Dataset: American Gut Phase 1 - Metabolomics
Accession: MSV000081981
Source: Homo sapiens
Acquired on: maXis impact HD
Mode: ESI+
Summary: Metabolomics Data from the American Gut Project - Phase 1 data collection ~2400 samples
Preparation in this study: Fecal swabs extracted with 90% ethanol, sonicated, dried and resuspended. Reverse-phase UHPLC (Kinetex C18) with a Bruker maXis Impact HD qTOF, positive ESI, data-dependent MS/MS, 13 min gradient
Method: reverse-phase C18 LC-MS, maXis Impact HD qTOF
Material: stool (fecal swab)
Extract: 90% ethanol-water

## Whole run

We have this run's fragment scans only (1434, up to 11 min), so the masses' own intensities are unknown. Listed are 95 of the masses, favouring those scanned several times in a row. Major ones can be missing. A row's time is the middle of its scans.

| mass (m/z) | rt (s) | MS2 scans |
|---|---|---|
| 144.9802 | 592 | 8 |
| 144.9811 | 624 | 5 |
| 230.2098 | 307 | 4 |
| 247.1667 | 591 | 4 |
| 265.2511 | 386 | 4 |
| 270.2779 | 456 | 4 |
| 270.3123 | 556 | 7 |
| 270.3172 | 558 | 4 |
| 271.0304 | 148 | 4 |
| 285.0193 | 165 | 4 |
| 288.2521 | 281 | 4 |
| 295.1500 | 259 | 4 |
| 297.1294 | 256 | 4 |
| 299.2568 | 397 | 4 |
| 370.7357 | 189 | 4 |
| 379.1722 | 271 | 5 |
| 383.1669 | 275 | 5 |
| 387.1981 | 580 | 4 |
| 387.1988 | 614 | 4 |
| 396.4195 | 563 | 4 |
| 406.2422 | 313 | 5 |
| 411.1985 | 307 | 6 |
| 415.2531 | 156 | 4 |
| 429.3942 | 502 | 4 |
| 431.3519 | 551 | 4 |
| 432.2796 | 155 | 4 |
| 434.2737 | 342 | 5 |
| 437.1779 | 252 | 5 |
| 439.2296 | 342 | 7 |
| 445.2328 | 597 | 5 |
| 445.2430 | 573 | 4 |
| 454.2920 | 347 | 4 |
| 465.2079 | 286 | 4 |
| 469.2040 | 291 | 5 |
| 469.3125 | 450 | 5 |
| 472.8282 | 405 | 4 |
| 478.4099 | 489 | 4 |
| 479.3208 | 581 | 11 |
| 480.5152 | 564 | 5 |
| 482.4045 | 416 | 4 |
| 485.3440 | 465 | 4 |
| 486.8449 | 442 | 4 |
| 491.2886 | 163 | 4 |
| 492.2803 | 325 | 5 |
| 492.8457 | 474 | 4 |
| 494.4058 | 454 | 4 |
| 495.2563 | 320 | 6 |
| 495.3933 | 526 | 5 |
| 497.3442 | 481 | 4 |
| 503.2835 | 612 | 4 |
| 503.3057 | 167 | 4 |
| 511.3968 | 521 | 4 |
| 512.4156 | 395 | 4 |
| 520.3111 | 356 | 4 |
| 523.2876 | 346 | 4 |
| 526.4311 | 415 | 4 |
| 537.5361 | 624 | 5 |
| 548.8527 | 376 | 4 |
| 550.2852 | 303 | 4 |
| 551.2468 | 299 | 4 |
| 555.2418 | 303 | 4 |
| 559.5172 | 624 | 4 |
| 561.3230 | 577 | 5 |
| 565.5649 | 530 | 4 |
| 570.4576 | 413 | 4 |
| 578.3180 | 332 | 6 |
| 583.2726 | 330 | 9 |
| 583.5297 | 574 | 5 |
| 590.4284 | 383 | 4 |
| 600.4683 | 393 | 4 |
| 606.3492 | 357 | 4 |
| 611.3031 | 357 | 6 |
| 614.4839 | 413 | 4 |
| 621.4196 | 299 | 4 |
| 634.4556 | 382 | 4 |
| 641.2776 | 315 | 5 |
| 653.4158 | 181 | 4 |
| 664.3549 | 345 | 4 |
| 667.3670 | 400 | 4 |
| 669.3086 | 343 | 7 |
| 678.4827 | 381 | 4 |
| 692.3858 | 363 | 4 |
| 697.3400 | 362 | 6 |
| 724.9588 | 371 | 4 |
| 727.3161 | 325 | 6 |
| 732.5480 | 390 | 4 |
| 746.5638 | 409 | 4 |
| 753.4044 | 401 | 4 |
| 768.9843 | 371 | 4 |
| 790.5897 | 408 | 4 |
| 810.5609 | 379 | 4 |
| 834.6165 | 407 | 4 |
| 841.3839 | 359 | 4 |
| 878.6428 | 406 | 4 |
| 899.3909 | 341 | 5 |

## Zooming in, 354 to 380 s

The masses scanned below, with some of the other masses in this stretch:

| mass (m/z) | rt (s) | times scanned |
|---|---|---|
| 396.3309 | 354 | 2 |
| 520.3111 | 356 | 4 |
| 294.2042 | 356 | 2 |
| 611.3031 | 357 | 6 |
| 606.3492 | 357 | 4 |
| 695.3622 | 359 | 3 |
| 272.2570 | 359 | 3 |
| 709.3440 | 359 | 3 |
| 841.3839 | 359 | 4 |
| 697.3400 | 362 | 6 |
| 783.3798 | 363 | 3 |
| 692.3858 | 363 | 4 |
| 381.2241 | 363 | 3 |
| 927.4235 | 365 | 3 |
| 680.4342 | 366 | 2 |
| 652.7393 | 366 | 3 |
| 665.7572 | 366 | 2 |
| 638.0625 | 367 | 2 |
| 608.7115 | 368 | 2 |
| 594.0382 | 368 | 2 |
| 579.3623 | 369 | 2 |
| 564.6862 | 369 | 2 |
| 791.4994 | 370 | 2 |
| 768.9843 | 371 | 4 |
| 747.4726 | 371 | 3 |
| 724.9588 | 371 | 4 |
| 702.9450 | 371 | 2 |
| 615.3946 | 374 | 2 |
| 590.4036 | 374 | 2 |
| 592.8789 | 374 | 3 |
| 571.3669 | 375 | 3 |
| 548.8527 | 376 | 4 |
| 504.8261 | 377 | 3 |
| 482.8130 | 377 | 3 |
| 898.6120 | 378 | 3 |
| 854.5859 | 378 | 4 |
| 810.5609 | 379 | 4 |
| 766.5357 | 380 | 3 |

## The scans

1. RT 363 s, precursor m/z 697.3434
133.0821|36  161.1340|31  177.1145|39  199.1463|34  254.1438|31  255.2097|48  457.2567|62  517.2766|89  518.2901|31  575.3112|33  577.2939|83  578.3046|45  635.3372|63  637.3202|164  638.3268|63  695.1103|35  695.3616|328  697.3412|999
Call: Ion formula probably C33H54NaO14+. This scan alone may not settle the call.
Assigned peaks: 697.3412: C33H54NaO14+ precursor | 635.3372: C32H52NaO11+ loss of CH2O3 | 577.2939: C29H46NaO10+ loss of C4H8O4 | 517.2766: C27H42NaO8+ loss of C6H12O6 | 457.2567: C25H38NaO6+ | 255.2097: C19H27+

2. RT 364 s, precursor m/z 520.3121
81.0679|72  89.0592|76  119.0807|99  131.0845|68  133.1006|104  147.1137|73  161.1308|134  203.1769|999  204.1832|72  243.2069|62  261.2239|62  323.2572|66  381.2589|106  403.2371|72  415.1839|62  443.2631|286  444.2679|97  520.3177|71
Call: Ion formula probably C25H46NO10+. Much of the strong signal is not assigned to this ion.

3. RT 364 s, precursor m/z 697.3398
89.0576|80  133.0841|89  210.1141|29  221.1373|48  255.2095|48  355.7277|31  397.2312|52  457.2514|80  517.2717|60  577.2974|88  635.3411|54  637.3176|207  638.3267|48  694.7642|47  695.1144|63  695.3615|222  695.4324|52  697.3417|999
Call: Ion formula probably C33H54NaO14+. This scan alone may not settle the call.

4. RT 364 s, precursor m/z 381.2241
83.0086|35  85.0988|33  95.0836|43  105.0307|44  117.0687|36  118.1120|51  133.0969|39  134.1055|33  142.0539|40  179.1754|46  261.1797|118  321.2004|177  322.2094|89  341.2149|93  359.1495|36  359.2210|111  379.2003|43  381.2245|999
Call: Ion formula probably C19H34NaO6+. This scan alone may not settle the call.

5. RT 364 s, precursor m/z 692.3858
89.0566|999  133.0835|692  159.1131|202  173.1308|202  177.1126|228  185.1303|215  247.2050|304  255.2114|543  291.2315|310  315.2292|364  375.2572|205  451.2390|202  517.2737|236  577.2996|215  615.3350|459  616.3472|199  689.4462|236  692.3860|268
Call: Ion formula probably C33H58NO14+. This scan alone may not settle the call.

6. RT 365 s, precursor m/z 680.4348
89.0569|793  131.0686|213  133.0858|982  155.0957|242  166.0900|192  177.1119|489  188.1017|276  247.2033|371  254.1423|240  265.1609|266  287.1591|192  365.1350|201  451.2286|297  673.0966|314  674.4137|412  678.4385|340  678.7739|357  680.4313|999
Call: Ion formula probably C30H67NO13P+.

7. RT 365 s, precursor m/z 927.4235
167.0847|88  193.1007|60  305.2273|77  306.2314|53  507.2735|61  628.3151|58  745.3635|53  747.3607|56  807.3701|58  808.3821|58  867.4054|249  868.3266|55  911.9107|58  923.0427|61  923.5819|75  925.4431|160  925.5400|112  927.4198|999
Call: Ion formula probably C43H68NaO20+. This scan alone may not settle the call.

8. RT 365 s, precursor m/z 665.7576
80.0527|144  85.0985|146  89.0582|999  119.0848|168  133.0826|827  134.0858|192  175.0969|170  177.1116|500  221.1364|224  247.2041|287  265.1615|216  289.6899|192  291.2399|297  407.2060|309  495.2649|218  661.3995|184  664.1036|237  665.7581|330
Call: Fragments with one fitting formula: 119.0848 C9H11+.

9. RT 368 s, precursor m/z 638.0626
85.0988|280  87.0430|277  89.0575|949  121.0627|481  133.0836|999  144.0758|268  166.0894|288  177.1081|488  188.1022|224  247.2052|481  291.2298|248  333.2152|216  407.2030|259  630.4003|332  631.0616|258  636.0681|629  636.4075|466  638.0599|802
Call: Fragments with one fitting formula: 144.0758 C5H10N3O2+, 87.0430 C4H7O2+.

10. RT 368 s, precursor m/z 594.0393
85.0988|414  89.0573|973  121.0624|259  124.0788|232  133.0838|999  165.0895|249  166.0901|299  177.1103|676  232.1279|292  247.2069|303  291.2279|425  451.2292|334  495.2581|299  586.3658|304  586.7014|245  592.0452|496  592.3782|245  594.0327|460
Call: No annotation.

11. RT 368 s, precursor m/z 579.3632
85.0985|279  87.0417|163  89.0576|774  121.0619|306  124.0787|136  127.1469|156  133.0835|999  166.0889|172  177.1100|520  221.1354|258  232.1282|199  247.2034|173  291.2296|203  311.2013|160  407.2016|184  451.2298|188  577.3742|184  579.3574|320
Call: Fragments with one fitting formula: 127.1469 C9H19+.

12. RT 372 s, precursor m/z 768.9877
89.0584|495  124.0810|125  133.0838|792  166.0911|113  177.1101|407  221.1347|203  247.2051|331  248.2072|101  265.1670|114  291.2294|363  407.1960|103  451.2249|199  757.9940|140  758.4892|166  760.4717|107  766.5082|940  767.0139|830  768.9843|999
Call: Unknown.

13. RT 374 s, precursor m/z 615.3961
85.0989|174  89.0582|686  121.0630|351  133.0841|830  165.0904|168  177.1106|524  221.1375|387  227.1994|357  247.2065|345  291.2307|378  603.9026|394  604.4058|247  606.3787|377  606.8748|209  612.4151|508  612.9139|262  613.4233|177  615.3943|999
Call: Ion formula probably C29H59O13+. This scan alone may not settle the call.

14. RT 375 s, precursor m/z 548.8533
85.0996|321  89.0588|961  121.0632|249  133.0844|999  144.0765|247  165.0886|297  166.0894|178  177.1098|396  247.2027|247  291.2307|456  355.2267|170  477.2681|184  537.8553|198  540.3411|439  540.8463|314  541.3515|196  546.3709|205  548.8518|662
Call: Fragments with one fitting formula: 89.0588 C4H9O2+.

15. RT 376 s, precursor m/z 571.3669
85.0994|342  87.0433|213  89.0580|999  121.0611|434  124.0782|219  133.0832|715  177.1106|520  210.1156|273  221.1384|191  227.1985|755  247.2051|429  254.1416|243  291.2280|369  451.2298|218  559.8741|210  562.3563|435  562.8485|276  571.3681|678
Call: Composition C27H55O12+; not identified further. This scan alone may not settle the call. Much of the strong signal is not assigned to this ion.

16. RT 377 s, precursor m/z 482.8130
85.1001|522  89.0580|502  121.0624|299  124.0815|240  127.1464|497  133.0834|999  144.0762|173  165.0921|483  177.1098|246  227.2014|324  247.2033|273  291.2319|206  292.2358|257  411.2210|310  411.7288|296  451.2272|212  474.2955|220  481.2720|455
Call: Fragments with one fitting formula: 144.0762 C5H10N3O2+, 85.1001 C6H13+.

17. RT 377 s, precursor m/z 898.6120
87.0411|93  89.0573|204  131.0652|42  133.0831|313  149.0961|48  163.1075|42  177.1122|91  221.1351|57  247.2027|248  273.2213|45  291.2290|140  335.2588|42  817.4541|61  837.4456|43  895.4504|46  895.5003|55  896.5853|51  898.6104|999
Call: Ion formula probably C45H88NO16+. This scan alone may not settle the call.

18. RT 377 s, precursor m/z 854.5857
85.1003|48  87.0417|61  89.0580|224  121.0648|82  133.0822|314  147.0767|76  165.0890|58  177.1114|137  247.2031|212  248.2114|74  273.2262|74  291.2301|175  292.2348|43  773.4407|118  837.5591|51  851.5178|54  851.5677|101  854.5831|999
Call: Ion formula probably C43H84NO15+. This scan alone may not settle the call.

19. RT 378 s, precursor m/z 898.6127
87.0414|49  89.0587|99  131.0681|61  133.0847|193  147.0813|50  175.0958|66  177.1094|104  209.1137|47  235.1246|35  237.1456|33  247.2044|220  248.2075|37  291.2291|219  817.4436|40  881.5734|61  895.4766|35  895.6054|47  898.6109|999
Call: Ion formula probably C45H88NO16+. This scan alone may not settle the call.

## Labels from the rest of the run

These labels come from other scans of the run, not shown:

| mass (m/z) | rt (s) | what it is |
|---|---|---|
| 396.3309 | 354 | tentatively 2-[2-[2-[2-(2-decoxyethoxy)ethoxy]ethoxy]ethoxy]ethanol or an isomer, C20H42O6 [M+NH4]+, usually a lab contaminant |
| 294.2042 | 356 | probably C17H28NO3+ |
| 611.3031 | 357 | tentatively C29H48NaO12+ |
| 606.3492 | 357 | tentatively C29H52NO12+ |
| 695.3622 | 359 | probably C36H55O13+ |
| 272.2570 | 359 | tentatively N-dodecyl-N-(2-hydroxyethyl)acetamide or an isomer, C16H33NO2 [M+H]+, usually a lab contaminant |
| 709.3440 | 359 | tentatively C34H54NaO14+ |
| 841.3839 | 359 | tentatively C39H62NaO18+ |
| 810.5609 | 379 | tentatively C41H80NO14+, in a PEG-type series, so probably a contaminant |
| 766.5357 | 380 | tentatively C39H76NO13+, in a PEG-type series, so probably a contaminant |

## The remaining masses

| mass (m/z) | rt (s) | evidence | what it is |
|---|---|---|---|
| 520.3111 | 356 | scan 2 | tentatively C25H46NO10+ (the spectrum may be mixed) |
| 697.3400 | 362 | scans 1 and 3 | tentatively C33H54NaO14+ |
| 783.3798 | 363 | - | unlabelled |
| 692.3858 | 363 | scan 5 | tentatively C33H58NO14+ |
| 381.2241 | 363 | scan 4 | tentatively C19H34NaO6+ |
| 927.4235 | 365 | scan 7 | tentatively C43H68NaO20+ |
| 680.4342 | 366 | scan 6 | tentatively C30H67NO13P+ |
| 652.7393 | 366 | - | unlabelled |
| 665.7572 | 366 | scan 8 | unlabelled |
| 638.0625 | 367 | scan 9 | unlabelled |
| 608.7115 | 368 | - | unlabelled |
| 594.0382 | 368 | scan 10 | unlabelled |
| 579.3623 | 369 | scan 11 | unlabelled |
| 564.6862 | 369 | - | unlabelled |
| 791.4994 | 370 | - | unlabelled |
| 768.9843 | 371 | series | likely an ethoxylated polymer, one of a series with steps of C2H4O |
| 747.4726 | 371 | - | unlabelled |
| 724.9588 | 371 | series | likely an ethoxylated polymer, one of a series with steps of C2H4O |
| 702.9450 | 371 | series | likely an ethoxylated polymer, one of a series with steps of C2H4O |
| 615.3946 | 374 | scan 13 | tentatively C29H59O13+ |
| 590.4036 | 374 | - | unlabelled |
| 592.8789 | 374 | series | likely an ethoxylated polymer, one of a series with steps of C2H4O |
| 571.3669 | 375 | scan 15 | probably C27H55O12+ (the spectrum may be mixed) |
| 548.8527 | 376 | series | likely an ethoxylated polymer, one of a series with steps of C2H4O |
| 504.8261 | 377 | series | likely an ethoxylated polymer, one of a series with steps of C2H4O |
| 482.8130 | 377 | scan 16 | unlabelled |
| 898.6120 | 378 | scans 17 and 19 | tentatively C45H88NO16+, in a PEG-type series, so probably a contaminant |
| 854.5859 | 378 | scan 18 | tentatively C43H84NO15+, in a PEG-type series, so probably a contaminant |